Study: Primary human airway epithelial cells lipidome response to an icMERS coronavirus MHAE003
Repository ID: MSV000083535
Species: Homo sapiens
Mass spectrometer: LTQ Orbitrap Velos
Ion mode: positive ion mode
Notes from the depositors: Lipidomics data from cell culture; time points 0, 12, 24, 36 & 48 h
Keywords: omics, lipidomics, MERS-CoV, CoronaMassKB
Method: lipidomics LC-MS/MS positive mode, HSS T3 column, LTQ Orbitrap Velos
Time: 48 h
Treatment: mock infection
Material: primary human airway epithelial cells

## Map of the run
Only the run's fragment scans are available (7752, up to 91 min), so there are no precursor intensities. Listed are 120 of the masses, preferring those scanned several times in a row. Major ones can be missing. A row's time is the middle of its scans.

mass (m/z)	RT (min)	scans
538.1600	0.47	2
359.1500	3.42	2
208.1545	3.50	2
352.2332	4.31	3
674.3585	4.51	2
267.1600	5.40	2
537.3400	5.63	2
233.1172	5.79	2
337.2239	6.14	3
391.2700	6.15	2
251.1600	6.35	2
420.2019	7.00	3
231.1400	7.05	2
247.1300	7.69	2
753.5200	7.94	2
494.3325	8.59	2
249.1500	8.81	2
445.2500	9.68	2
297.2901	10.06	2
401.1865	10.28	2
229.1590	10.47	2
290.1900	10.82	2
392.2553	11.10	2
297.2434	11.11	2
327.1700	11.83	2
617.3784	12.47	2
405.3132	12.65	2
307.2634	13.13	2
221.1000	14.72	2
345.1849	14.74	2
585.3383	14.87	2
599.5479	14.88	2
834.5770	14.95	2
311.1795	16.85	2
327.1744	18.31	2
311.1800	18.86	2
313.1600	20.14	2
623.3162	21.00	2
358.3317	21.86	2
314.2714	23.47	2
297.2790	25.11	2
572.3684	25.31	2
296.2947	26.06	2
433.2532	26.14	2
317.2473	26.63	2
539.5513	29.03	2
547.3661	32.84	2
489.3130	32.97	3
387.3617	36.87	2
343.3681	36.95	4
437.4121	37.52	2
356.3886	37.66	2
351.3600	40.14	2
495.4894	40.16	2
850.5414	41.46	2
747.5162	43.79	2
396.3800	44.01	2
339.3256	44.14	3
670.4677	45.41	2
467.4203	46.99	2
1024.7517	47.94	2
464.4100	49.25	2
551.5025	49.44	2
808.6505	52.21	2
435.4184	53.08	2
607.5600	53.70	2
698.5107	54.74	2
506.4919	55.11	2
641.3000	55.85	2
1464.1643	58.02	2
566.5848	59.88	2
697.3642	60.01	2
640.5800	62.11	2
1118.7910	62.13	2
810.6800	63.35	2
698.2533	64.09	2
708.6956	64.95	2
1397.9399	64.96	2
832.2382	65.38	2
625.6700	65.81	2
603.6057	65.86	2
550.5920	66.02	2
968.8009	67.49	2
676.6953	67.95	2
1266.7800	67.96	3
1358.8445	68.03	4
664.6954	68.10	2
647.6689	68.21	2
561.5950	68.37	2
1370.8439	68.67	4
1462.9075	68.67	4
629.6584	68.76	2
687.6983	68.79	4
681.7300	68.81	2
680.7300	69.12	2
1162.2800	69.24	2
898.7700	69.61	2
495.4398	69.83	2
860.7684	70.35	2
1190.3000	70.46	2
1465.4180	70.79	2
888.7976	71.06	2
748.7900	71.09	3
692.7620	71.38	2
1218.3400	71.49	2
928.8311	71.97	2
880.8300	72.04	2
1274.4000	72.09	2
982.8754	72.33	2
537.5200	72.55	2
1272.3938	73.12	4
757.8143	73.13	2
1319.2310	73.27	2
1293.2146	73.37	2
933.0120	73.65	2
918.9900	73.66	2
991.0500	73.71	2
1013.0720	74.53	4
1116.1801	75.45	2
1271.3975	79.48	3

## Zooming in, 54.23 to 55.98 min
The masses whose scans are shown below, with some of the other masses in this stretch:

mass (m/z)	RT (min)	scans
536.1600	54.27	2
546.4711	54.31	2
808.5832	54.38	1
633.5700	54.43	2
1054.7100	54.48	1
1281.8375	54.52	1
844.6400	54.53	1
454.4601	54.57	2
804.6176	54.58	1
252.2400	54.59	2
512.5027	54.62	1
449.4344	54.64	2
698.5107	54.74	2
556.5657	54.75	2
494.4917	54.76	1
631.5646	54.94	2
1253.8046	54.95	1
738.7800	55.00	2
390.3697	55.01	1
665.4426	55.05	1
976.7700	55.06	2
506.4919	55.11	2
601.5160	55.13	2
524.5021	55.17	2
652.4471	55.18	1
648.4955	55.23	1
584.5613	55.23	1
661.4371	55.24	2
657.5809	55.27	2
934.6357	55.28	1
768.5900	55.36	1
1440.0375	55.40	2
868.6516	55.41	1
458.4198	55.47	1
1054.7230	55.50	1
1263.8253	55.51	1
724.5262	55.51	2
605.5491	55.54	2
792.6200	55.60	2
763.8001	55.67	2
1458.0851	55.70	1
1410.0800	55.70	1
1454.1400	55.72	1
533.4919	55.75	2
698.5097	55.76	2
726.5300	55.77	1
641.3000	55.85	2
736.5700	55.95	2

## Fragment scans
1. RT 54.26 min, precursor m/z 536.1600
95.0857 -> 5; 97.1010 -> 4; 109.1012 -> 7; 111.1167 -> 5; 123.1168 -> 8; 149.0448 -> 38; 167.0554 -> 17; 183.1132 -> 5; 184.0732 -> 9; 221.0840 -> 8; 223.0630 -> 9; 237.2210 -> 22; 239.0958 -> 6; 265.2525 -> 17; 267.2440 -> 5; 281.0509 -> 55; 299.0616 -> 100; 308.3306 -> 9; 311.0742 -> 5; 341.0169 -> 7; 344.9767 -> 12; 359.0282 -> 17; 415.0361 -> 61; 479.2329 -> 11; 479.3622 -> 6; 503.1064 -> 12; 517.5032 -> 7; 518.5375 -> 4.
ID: Low-mass fragments fit 123.1168 C9H15+, 111.1167 C8H15+, 109.1012 C8H13+.

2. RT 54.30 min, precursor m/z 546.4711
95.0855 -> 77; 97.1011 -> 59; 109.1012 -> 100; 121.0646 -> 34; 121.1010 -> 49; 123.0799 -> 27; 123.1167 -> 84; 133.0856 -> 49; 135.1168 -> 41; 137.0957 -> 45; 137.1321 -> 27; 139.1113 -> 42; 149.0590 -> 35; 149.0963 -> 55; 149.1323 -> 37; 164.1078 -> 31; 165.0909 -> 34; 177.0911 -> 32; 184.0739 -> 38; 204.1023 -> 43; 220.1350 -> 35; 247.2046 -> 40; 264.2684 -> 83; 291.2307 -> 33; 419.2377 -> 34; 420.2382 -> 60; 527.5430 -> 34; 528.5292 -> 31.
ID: Low-mass fragments fit 123.1167 C9H15+, 121.1010 C9H13+, 109.1012 C8H13+, 97.1011 C7H13+, 95.0855 C7H11+. Ranked ion formulas (unconfirmed): C31H64NO6+ 0.67. If right, neutral C31H60O6, [M+NH4]+.

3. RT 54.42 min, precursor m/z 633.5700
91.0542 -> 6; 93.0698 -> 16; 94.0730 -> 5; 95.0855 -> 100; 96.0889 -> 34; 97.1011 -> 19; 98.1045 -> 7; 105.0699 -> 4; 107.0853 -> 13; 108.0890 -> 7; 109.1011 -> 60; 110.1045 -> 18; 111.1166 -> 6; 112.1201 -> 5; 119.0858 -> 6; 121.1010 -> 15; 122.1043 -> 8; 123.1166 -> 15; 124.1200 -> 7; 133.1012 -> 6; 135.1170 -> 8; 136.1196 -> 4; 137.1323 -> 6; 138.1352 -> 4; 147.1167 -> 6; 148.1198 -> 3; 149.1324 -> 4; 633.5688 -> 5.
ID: Low-mass fragments fit 123.1166 C9H15+, 109.1011 C8H13+, 97.1011 C7H13+, 95.0855 C7H11+, 93.0698 C7H9+.

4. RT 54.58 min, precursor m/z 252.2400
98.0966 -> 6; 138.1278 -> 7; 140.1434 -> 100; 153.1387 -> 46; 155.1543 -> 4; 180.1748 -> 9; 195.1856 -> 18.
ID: Unknown.

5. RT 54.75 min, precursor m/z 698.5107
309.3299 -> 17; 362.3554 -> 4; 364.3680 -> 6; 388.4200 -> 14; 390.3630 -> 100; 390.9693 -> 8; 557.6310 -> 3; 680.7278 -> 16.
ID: Ion formula C39H73NO7P+; adduct and structure open. Confidence 0.98. Class: Glycerophospholipids. A better scan would help confirm this.

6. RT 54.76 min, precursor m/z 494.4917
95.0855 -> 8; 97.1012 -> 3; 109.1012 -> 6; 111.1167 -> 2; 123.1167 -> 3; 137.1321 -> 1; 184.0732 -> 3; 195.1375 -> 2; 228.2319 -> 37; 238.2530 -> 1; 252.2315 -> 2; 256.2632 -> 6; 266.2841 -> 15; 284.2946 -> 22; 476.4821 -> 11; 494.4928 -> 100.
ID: Ion formula C32H64NO2+; adduct and structure open. Confidence 1.00.

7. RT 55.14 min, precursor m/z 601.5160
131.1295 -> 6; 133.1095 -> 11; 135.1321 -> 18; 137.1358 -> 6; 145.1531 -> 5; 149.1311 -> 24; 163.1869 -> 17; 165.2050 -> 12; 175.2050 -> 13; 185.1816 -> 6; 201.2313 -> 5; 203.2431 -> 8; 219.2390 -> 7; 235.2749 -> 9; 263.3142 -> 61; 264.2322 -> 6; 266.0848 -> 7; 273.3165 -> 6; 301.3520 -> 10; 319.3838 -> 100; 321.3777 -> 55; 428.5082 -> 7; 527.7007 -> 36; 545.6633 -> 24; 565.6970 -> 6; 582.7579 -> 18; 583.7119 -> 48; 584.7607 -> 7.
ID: Tentative composition C39H69O4+. A better scan would help confirm this.

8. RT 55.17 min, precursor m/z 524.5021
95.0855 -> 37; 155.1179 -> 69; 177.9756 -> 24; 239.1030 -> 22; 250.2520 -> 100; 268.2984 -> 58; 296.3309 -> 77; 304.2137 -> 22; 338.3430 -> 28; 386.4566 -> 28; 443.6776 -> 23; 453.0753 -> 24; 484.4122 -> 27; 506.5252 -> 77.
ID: A weak lead: Cer 33:1;O2, C33H65NO3, [M+H]+.

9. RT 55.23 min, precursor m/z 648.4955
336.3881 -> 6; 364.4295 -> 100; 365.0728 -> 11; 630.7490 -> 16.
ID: Ion formula C35H71NO7P+; adduct and structure open. A better scan would help confirm this.

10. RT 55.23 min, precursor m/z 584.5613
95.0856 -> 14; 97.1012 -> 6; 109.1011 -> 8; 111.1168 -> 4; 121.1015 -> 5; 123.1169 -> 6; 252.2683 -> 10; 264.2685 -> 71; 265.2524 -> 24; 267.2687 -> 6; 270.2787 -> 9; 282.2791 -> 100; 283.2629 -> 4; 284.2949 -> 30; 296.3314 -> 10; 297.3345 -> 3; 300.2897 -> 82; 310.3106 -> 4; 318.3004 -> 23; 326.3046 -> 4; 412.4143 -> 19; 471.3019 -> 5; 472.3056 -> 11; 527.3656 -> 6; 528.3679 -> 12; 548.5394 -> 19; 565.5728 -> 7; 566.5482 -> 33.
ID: Mass differences fit 2 H2O to 548.5394. Probably Cer 36:0;O3, C36H73NO4, as [M+H]+. Confidence 0.73.

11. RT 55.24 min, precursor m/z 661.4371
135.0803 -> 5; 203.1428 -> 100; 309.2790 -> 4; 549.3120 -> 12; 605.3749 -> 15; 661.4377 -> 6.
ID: Mass differences fit C4H8 to 605.3749. Tentative composition C42H62O4P+. Confidence 0.66.
Candidates for C42H61O4P [M+H]+, with the chance of each:
- Cc1cc(CCCOp2oc3c(C(C)(C)C)cc(C(C)(C)C)cc3c3cc(C(C)(C)C)cc(C(C)(C)C)c3o2)cc(C(C)(C)C)c1O, p=0.43
- not listed, p=0.57

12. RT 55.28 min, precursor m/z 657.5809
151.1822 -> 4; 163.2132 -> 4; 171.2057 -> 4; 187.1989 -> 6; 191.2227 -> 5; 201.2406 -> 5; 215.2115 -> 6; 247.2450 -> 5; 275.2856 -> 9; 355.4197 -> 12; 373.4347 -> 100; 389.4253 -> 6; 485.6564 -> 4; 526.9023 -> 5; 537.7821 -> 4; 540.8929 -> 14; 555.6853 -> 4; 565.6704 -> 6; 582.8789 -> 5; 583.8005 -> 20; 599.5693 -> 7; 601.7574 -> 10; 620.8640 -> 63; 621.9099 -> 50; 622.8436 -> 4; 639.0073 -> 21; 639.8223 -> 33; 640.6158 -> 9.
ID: Ion formula C43H77O4+; adduct and structure open. A better scan would help confirm this. Some main peaks are unassigned, so the spectrum may be mixed.

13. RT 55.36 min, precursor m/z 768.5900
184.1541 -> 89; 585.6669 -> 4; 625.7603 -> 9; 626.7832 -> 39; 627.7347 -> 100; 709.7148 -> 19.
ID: Tentative composition C44H83NO7P+. Some main peaks are unassigned, so the spectrum may be mixed.

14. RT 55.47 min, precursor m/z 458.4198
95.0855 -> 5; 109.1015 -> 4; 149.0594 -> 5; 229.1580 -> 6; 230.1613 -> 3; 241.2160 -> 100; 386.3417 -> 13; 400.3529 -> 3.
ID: Ion C27H56NO4+, likely [M+NH4]+ of C27H52O4; structure open. Confidence 0.84. Class: Fatty Acyls.

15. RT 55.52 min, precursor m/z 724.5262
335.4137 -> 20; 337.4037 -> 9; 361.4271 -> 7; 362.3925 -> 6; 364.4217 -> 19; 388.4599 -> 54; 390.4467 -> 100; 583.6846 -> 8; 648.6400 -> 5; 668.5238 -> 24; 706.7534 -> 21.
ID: Tentative composition C41H75NO7P+. Some main peaks are unassigned, so the spectrum may be mixed.

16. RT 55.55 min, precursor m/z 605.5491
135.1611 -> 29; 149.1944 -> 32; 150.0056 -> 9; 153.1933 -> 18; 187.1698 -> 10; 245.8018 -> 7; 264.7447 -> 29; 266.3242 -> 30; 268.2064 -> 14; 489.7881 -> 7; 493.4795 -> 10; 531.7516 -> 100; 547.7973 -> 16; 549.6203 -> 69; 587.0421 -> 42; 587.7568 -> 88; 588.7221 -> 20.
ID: Ion formula C39H73O4+; adduct and structure open. A better scan would help confirm this.

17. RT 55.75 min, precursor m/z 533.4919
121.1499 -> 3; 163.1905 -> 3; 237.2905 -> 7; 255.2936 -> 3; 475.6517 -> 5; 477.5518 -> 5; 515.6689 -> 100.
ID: Ion formula C35H65O3+; adduct and structure open. A better scan would help confirm this. Some main peaks are unassigned, so the spectrum may be mixed.

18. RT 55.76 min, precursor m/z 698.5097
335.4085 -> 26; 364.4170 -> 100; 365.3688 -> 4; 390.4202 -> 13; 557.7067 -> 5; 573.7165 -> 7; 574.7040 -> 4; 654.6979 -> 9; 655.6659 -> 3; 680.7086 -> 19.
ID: Tentative composition C39H73NO7P+. Some main peaks are unassigned, so the spectrum may be mixed.

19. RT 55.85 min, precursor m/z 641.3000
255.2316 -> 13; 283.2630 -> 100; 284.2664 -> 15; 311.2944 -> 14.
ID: Ranked ion formulas (unconfirmed): C28H49O16+ 0.34.

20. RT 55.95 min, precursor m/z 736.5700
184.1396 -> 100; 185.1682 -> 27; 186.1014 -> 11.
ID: Tentative composition C43H78NO8+. A better scan would help confirm this. Some main peaks are unassigned, so the spectrum may be mixed.

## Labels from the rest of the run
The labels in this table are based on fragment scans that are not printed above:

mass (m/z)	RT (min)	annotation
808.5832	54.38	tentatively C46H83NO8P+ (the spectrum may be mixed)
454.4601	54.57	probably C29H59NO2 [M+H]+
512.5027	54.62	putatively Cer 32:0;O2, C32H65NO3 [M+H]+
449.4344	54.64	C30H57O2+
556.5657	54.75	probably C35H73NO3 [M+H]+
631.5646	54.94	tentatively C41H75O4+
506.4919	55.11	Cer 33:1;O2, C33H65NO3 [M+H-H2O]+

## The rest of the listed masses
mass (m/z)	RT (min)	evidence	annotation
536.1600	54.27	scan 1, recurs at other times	unknown (perhaps background, or a peak's tail)
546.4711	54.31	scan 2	unknown
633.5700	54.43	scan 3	unknown
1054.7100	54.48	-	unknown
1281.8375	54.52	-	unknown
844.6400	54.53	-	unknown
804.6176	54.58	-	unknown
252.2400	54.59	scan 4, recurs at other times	unknown (perhaps background, or a peak's tail)
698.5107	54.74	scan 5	probably C39H73NO7P+
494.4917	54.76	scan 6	C32H64NO2+
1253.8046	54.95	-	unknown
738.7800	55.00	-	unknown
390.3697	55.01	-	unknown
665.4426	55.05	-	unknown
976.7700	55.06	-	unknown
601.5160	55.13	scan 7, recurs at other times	tentatively C39H69O4+ (perhaps background, or a peak's tail)
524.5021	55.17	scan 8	tentatively Cer 33:1;O2, C33H65NO3 [M+H]+
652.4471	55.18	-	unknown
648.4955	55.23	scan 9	probably C35H71NO7P+
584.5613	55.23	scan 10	likely Cer 36:0;O3, C36H73NO4 [M+H]+
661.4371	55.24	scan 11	tentatively C42H62O4P+
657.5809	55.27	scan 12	probably C43H77O4+ (the spectrum may be mixed)
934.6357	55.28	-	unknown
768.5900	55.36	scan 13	tentatively C44H83NO7P+ (the spectrum may be mixed)
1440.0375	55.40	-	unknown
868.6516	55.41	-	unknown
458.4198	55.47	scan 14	probably C27H52O4 [M+NH4]+
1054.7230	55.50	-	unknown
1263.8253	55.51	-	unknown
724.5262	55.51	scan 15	tentatively C41H75NO7P+ (the spectrum may be mixed)
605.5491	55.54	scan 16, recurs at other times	probably C39H73O4+ (perhaps background, or a peak's tail)
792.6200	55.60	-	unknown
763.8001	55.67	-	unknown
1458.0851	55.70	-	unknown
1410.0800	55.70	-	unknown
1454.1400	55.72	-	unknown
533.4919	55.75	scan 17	probably C35H65O3+ (the spectrum may be mixed)
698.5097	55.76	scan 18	tentatively C39H73NO7P+ (the spectrum may be mixed)
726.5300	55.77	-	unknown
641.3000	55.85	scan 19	unknown
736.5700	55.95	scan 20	tentatively C43H78NO8+ (the spectrum may be mixed)